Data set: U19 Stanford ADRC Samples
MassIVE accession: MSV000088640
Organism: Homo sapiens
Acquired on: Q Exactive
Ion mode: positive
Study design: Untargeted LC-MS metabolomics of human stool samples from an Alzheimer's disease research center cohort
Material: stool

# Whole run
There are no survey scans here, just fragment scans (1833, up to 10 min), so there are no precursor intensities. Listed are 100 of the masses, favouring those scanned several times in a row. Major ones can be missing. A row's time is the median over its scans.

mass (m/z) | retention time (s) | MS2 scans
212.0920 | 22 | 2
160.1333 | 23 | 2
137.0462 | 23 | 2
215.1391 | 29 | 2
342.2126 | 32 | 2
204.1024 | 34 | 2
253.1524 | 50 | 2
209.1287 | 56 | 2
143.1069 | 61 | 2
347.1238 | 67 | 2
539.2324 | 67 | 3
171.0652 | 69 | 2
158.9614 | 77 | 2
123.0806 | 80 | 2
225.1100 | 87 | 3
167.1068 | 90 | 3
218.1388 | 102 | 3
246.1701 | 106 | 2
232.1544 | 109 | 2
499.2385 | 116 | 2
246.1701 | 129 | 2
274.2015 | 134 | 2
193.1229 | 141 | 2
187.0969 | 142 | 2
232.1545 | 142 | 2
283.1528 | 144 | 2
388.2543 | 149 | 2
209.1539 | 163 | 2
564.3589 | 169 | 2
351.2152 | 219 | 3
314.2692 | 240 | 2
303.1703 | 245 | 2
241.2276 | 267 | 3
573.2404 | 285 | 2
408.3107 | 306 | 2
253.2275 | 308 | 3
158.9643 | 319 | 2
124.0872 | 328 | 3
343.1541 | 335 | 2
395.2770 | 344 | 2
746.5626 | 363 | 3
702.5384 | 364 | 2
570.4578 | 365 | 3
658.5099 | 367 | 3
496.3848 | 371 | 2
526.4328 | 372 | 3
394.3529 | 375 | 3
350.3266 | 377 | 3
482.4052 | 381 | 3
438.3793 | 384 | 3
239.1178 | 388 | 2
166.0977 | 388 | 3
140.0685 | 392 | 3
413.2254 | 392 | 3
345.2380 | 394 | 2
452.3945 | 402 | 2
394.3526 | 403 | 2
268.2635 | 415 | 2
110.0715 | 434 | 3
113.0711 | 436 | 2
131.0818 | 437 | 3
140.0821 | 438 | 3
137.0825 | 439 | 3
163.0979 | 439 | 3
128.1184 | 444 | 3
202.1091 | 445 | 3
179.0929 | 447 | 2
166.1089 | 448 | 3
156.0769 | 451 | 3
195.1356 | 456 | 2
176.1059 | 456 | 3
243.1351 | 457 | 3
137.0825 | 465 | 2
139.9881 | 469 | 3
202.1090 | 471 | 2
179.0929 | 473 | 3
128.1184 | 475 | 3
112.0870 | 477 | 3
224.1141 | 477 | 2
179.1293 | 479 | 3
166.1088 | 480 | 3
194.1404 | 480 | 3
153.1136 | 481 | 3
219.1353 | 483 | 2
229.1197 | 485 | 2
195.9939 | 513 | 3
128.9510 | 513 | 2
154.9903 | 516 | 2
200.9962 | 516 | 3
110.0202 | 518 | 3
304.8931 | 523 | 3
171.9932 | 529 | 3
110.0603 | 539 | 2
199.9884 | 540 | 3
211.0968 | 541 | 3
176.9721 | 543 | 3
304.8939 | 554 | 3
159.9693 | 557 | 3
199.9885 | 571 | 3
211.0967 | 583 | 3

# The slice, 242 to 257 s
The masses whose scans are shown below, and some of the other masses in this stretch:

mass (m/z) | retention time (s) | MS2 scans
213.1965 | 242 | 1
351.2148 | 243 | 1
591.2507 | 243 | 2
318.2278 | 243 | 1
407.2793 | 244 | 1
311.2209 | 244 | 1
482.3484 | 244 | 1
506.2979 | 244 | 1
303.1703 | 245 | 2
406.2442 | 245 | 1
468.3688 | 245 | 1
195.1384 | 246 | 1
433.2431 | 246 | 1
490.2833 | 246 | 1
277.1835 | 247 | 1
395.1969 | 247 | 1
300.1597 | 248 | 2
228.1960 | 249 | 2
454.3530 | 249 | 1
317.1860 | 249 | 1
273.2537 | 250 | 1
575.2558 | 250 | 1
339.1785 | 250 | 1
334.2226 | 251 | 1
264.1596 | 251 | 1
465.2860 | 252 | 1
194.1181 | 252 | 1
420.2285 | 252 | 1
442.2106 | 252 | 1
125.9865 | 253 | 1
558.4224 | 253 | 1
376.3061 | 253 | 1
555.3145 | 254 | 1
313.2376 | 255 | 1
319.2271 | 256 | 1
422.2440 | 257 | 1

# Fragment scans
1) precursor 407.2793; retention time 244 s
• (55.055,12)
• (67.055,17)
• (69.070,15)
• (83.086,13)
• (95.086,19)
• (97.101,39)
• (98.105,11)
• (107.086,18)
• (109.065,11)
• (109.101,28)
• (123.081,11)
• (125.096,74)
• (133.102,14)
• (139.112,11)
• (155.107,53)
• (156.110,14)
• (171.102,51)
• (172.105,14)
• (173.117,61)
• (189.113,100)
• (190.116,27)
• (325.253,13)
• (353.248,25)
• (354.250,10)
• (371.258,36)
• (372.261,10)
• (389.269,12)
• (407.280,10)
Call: Tentative composition C24H39O5+.
Peak formulas, by exact mass: 55.055 = C4H7+; 67.055 = C5H7+; 69.070 = C5H9+; 83.086 = C6H11+; 95.086 = C7H11+; 97.101 = C7H13+; 107.086 = C8H11+; 109.065 = C7H9O+; 109.101 = C8H13+; 123.081 = C8H11O+; 125.096 = C8H13O+; 133.102 = C10H13+; 139.112 = C9H15O+; 155.107 = C9H15O2+; 171.102 = C9H15O3+; 173.117 = C9H17O3+; 189.113 = C9H17O4+; 325.253 = C23H33O+; 353.248 = C24H33O2+; 371.258 = C24H35O3+; 389.269 = C24H37O4+; 407.280 = C24H39O5+ (precursor)

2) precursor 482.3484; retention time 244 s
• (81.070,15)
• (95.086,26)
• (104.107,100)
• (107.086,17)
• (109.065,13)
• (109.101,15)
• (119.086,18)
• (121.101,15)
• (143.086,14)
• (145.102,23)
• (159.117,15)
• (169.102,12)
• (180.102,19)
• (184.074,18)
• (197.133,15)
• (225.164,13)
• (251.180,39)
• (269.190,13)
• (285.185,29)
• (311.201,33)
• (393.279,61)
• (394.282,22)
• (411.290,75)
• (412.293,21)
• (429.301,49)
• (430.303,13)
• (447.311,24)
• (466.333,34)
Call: Composition C27H48NO6+; not identified further. Class: Steroids and steroid derivatives. This scan alone may not settle the call.
Peak formulas, by exact mass: 81.070 = C6H9+; 95.086 = C7H11+; 107.086 = C8H11+; 109.065 = C7H9O+; 109.101 = C8H13+; 119.086 = C9H11+; 121.101 = C9H13+; 143.086 = C11H11+; 145.102 = C11H13+; 159.117 = C12H15+; 169.102 = C13H13+; 180.102 = C10H14NO2+; 197.133 = C15H17+; 225.164 = C17H21+; 251.180 = C19H23+; 393.279 = C27H37O2+; 411.290 = C27H39O3+; 429.301 = C27H41O4+; 447.311 = C27H43O5+

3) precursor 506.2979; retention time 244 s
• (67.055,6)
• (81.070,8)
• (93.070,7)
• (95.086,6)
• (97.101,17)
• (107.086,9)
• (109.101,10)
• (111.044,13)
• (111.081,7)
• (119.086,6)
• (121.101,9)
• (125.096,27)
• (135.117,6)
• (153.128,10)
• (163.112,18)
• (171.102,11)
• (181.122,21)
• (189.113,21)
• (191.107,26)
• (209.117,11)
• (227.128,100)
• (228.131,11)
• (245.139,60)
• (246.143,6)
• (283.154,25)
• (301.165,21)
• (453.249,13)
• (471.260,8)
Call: Tentative composition C24H44NO10+.
Peak formulas, by exact mass: 67.055 = C5H7+; 81.070 = C6H9+; 93.070 = C7H9+; 95.086 = C7H11+; 97.101 = C7H13+; 107.086 = C8H11+; 109.101 = C8H13+; 111.044 = C6H7O2+; 111.081 = C7H11O+; 119.086 = C9H11+; 121.101 = C9H13+; 125.096 = C8H13O+; 135.117 = C10H15+; 153.128 = C10H17O+; 163.112 = C11H15O+; 171.102 = C9H15O3+; 181.122 = C11H17O2+; 189.113 = C9H17O4+; 191.107 = C12H15O2+; 209.117 = C12H17O3+; 227.128 = C12H19O4+; 245.139 = C12H21O5+; 283.154 = C15H23O5+; 301.165 = C15H25O6+; 453.249 = C24H37O8+; 471.260 = C24H39O9+

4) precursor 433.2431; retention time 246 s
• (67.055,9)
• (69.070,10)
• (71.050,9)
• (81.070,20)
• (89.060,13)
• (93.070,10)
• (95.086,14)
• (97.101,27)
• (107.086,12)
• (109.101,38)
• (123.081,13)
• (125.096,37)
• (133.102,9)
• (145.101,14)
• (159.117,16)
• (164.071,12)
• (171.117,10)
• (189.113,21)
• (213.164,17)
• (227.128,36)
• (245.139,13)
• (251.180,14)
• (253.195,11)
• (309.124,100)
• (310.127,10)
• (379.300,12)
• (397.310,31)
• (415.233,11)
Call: Composition C21H37O9+; not identified further. This scan alone may not settle the call.
Peak formulas, by exact mass: 67.055 = C5H7+; 69.070 = C5H9+; 71.050 = C4H7O+; 81.070 = C6H9+; 89.060 = C4H9O2+; 93.070 = C7H9+; 95.086 = C7H11+; 97.101 = C7H13+; 107.086 = C8H11+; 109.101 = C8H13+; 123.081 = C8H11O+; 125.096 = C8H13O+; 133.102 = C10H13+; 145.101 = C11H13+; 159.117 = C12H15+; 171.117 = C13H15+; 189.113 = C9H17O4+; 213.164 = C16H21+; 227.128 = C12H19O4+; 245.139 = C12H21O5+; 251.180 = C19H23+; 253.195 = C19H25+; 415.233 = C21H35O8+

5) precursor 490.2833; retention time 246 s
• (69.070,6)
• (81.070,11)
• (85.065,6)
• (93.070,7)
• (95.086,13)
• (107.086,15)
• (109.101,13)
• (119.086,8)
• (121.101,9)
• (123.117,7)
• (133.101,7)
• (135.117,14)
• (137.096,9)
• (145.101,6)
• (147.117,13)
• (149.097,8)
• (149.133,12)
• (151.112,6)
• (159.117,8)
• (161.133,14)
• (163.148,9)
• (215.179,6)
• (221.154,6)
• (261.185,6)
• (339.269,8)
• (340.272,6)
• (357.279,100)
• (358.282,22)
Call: Composition C24H44NO7S+; not identified further.

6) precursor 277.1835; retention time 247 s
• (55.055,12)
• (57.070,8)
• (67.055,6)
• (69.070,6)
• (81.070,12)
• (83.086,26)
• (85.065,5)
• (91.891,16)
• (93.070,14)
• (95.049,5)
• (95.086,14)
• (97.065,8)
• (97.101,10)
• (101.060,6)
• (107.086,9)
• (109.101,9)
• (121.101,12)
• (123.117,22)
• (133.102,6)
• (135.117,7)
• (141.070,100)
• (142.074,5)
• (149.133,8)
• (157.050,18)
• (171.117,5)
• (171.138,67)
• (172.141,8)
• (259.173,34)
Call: C14H29O3S+; most likely C14H28O3S as [M+H]+. No structure assigned.
Peak formulas, by exact mass: 55.055 = C4H7+; 57.070 = C4H9+; 67.055 = C5H7+; 69.070 = C5H9+; 81.070 = C6H9+; 83.086 = C6H11+; 85.065 = C5H9O+; 93.070 = C7H9+; 95.049 = C6H7O+; 95.086 = C7H11+; 97.065 = C6H9O+; 97.101 = C7H13+; 101.060 = C5H9O2+; 107.086 = C8H11+; 109.101 = C8H13+; 121.101 = C9H13+; 123.117 = C9H15+; 133.102 = C10H13+; 135.117 = C10H15+; 149.133 = C11H17+; 171.138 = C10H19O2+; 259.173 = C14H27O2S+

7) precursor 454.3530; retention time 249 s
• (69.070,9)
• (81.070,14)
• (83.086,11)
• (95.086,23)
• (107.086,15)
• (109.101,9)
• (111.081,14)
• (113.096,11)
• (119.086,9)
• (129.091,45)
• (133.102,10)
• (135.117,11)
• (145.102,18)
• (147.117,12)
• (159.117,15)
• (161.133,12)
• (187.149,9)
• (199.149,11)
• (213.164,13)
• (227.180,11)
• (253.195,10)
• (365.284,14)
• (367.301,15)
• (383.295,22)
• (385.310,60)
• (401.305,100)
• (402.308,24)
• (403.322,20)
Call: Tentative composition C26H48NO5+.
Peak formulas, by exact mass: 69.070 = C5H9+; 81.070 = C6H9+; 83.086 = C6H11+; 95.086 = C7H11+; 107.086 = C8H11+; 109.101 = C8H13+; 111.081 = C7H11O+; 113.096 = C7H13O+; 119.086 = C9H11+; 129.091 = C7H13O2+; 133.102 = C10H13+; 135.117 = C10H15+; 145.102 = C11H13+; 147.117 = C11H15+; 159.117 = C12H15+; 161.133 = C12H17+; 187.149 = C14H19+; 199.149 = C15H19+; 213.164 = C16H21+; 227.180 = C17H23+; 365.284 = C26H37O+; 383.295 = C26H39O2+; 401.305 = C26H41O3+

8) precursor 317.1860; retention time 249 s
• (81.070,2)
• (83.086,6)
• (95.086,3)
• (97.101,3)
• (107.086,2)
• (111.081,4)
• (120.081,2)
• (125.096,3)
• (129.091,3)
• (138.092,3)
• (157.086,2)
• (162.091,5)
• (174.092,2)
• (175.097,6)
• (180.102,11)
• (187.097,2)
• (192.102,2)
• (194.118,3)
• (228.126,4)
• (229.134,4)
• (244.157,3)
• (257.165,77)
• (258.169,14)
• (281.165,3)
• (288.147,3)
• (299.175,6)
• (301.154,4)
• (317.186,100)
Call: C18H25N2O3+; most likely C18H24N2O3 as [M+H]+. No structure assigned. Class: Tetrapyrroles and derivatives.
Peak formulas, by exact mass: 83.086 = C6H11+; 111.081 = C7H11O+; 125.096 = C8H13O+; 129.091 = C7H13O2+; 162.091 = C10H12NO+; 180.102 = C10H14NO2+; 229.134 = C14H17N2O+; 257.165 = C16H21N2O+; 299.175 = C18H23N2O2+; 317.186 = C18H25N2O3+ (precursor)

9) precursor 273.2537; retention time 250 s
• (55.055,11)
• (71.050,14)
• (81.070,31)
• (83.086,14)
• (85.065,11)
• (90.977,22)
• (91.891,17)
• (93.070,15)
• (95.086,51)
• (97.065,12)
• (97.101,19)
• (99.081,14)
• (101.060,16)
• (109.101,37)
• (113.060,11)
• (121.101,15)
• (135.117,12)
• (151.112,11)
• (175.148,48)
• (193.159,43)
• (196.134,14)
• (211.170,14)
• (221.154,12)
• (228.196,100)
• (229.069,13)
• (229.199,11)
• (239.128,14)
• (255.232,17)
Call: Tentative composition C15H33N2O2+. This spectrum alone may not be enough to confirm it.
Peak formulas, by exact mass: 55.055 = C4H7+; 71.050 = C4H7O+; 81.070 = C6H9+; 83.086 = C6H11+; 85.065 = C5H9O+; 93.070 = C7H9+; 95.086 = C7H11+; 97.065 = C6H9O+; 97.101 = C7H13+; 99.081 = C6H11O+; 101.060 = C5H9O2+; 109.101 = C8H13+; 113.060 = C6H9O2+; 121.101 = C9H13+; 135.117 = C10H15+; 228.196 = C13H26NO2+

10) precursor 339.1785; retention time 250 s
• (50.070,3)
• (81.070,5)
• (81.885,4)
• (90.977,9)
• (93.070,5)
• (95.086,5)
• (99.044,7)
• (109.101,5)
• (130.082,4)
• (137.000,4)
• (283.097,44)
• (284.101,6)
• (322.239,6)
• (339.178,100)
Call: Composition C16H28NaO6+; not identified further. This ion alone may not settle the call.

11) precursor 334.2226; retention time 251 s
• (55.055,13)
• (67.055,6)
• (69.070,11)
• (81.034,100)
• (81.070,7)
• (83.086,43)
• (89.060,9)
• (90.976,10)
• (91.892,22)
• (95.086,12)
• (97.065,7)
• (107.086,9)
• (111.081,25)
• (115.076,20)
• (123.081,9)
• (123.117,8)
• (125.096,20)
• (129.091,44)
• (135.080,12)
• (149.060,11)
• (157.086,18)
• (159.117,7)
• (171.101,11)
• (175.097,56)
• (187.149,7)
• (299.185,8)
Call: C16H32NO6+; most likely C16H28O6 as [M+NH4]+. No structure assigned.
Peak formulas, by exact mass: 55.055 = C4H7+; 67.055 = C5H7+; 69.070 = C5H9+; 81.034 = C5H5O+; 81.070 = C6H9+; 83.086 = C6H11+; 89.060 = C4H9O2+; 95.086 = C7H11+; 97.065 = C6H9O+; 107.086 = C8H11+; 111.081 = C7H11O+; 115.076 = C6H11O2+; 123.081 = C8H11O+; 123.117 = C9H15+; 125.096 = C8H13O+; 129.091 = C7H13O2+; 135.080 = C9H11O+; 149.060 = C9H9O2+; 157.086 = C8H13O3+; 159.117 = C12H15+; 171.101 = C9H15O3+; 175.097 = C8H15O4+; 187.149 = C14H19+; 299.185 = C16H27O5+

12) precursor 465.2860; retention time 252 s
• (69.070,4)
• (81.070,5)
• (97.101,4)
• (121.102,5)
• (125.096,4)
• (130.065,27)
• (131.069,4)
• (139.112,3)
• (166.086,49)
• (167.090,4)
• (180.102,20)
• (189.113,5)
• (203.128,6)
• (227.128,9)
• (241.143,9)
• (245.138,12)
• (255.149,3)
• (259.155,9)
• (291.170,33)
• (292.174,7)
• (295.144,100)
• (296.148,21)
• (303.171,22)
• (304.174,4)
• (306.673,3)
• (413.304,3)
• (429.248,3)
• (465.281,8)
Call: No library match. No formula scored well. Small ions: 130.065 C9H8N+, 121.102 C9H13+. Often a marker: 130.065 (indole methylene); isomers are possible.

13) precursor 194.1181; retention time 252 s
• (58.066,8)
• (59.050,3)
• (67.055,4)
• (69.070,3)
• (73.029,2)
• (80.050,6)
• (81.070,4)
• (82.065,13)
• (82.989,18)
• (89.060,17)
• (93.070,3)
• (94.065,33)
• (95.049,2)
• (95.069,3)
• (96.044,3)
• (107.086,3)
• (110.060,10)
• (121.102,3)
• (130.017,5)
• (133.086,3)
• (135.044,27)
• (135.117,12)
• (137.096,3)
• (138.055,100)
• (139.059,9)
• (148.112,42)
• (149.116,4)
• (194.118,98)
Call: C11H16NO2+; most likely C11H15NO2 as [M+H]+. No structure assigned.
Peak formulas, by exact mass: 58.066 = C3H8N+; 80.050 = C5H6N+; 82.065 = C5H8N+; 94.065 = C6H8N+; 110.060 = C6H8NO+; 135.044 = C8H7O2+; 135.117 = C10H15+; 138.055 = C7H8NO2+; 148.112 = C10H14N+; 194.118 = C11H16NO2+ (precursor)

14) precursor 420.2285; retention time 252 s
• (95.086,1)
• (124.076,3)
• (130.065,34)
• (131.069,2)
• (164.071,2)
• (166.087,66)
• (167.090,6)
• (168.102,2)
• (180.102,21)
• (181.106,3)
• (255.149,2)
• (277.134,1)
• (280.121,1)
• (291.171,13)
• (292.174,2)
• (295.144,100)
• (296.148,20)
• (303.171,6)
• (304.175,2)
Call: Tentative composition C25H30N3O3+.
Peak formulas, by exact mass: 130.065 = C9H8N+; 166.087 = C9H12NO2+; 180.102 = C10H14NO2+; 291.171 = C16H23N2O3+; 295.144 = C18H19N2O2+; 303.171 = C17H23N2O3+

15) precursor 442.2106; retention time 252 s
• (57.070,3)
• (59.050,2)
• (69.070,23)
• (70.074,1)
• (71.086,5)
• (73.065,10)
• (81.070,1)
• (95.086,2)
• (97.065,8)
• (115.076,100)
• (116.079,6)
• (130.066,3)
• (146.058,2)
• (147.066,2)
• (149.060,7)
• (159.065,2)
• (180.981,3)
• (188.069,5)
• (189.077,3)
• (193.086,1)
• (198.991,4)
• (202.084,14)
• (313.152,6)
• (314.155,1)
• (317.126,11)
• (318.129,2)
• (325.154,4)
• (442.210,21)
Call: C18H36NO9S+; most likely C18H32O9S as [M+NH4]+. No structure assigned.
Peak formulas, by exact mass: 69.070 = C5H9+; 71.086 = C5H11+; 73.065 = C4H9O+; 97.065 = C6H9O+; 115.076 = C6H11O2+; 149.060 = C9H9O2+; 317.126 = C11H25O8S+; 442.210 = C18H36NO9S+ (precursor)

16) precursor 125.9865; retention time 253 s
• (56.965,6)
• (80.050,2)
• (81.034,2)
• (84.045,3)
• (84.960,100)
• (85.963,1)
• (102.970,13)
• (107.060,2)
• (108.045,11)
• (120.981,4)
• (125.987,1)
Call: Probably not a sample metabolite as such: calcium adduct ion, CaC3H4NO2+.

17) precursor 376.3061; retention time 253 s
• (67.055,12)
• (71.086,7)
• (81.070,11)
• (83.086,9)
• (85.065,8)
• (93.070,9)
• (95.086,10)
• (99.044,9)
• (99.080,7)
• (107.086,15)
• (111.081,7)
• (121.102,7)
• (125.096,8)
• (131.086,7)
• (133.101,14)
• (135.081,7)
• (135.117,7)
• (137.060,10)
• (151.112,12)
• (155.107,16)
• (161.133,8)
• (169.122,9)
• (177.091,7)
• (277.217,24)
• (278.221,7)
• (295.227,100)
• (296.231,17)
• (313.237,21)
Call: Tentative composition C20H42NO5+.
Peak formulas, by exact mass: 67.055 = C5H7+; 71.086 = C5H11+; 81.070 = C6H9+; 83.086 = C6H11+; 85.065 = C5H9O+; 93.070 = C7H9+; 95.086 = C7H11+; 99.044 = C5H7O2+; 99.080 = C6H11O+; 107.086 = C8H11+; 111.081 = C7H11O+; 121.102 = C9H13+; 125.096 = C8H13O+; 131.086 = C10H11+; 133.101 = C10H13+; 135.081 = C9H11O+; 135.117 = C10H15+; 137.060 = C8H9O2+; 151.112 = C10H15O+; 155.107 = C9H15O2+; 161.133 = C12H17+; 169.122 = C10H17O2+; 177.091 = C11H13O2+; 277.217 = C18H29O2+; 295.227 = C18H31O3+; 313.237 = C18H33O4+

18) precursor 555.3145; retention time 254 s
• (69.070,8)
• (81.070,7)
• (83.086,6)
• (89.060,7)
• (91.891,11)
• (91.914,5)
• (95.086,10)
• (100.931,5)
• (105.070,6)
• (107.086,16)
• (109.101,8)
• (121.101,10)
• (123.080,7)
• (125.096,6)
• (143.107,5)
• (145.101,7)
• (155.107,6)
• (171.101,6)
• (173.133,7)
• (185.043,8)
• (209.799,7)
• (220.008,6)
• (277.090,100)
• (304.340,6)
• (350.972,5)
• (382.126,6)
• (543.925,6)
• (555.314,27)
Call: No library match. Candidate ion formulas, none certain: C27H48NaO10+, score 0.17. Small ions: 173.133 C13H17+, 155.107 C9H15O2+, 145.101 C11H13+, 143.107 C8H15O2+, 125.096 C8H13O+, 123.080 C8H11O+, 121.101 C9H13+, 109.101 C8H13+, 107.086 C8H11+, 105.070 C8H9+, 95.086 C7H11+, 89.060 C4H9O2+, 83.086 C6H11+, 81.070 C6H9+, 69.070 C5H9+.

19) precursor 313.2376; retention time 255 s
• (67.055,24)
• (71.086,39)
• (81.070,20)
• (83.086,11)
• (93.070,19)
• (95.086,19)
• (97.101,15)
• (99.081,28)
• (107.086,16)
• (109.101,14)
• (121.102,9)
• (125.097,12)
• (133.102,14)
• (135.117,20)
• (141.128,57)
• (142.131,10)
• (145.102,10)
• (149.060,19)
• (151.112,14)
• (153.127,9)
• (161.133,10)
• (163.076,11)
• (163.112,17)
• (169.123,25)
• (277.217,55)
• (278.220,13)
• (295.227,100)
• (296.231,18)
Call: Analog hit: FA 18:2;O3 | [M+H-H2O]+ | delta +2.0157 | +H2. That gives C18H33O4+. The scaffold is a hypothesis.
Peak formulas, by exact mass: 67.055 = C5H7+; 71.086 = C5H11+; 81.070 = C6H9+; 83.086 = C6H11+; 93.070 = C7H9+; 95.086 = C7H11+; 97.101 = C7H13+; 99.081 = C6H11O+; 107.086 = C8H11+; 109.101 = C8H13+; 121.102 = C9H13+; 125.097 = C8H13O+; 133.102 = C10H13+; 135.117 = C10H15+; 145.102 = C11H13+; 151.112 = C10H15O+; 153.127 = C10H17O+; 161.133 = C12H17+; 163.112 = C11H15O+; 277.217 = C18H29O2+; 295.227 = C18H31O3+

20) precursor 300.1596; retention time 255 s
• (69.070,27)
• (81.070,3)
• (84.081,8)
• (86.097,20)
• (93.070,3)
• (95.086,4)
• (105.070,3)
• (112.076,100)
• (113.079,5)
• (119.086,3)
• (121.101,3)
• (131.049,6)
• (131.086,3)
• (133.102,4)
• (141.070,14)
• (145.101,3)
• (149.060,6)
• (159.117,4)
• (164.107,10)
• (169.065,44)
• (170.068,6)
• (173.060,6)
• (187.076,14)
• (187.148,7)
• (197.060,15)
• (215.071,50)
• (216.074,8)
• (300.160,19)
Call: C18H22NO3+; most likely C18H21NO3 as [M+H]+. No structure assigned.
Chance of each structure for C18H21NO3 [M+H]+: O=C(C=CC=CC=Cc1ccc(O)c(O)c1)N1CCCCC1: 0.45; O=C(CC=CC=Cc1ccc2c(c1)OCO2)N1CCCCC1: 0.09; not listed: 0.46
Peak formulas, by exact mass: 69.070 = C5H9+; 84.081 = C5H10N+; 86.097 = C5H12N+; 112.076 = C6H10NO+; 131.049 = C9H7O+; 133.102 = C10H13+; 141.070 = C11H9+; 149.060 = C9H9O2+; 159.117 = C12H15+; 164.107 = C10H14NO+; 169.065 = C12H9O+; 173.060 = C11H9O2+; 187.076 = C12H11O2+; 187.148 = C14H19+; 197.060 = C13H9O2+; 215.071 = C13H11O3+; 300.160 = C18H22NO3+ (precursor)

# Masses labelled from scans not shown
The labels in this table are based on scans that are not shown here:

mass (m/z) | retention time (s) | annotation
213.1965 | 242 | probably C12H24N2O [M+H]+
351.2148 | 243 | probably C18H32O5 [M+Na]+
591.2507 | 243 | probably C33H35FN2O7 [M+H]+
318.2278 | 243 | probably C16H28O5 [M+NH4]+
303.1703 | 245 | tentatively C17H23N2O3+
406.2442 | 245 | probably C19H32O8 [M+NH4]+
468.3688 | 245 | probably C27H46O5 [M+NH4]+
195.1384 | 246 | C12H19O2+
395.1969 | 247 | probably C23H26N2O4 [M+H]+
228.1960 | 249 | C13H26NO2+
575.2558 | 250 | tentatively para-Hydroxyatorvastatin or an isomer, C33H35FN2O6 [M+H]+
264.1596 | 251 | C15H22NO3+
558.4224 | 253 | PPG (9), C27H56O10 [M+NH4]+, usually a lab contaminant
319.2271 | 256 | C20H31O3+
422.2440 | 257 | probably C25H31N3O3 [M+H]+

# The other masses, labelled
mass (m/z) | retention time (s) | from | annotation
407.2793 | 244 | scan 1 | tentatively C24H39O5+
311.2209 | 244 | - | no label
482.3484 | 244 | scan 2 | probably C27H48NO6+
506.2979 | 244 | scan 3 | tentatively C24H44NO10+
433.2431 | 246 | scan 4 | probably C21H37O9+
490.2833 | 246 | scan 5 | probably C24H44NO7S+
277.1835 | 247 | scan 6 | probably C14H28O3S [M+H]+
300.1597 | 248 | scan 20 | probably C18H21NO3 [M+H]+
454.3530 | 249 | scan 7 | tentatively C26H48NO5+
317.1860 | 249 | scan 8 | probably C18H24N2O3 [M+H]+
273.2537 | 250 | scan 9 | tentatively C15H33N2O2+
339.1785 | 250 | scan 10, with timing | probably [M+Na]+ of the molecule that gives 334.2226 (C16H28O6)
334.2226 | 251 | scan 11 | probably C16H28O6 [M+NH4]+
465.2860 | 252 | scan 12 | no label
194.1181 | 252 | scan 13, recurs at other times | probably C11H15NO2 [M+H]+ (perhaps background, or a peak's tail)
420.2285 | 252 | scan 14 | tentatively C25H30N3O3+
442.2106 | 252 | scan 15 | probably C18H32O9S [M+NH4]+
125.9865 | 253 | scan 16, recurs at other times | probably a calcium adduct ion (perhaps background, or a peak's tail)
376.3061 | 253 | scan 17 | tentatively C20H42NO5+
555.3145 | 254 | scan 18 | no label
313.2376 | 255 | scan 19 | C18H33O4+

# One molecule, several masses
- At 251 s, 2 masses probably come from one molecule, C16H28O6: 334.2226 [M+NH4]+ and 339.1785 [M+Na]+.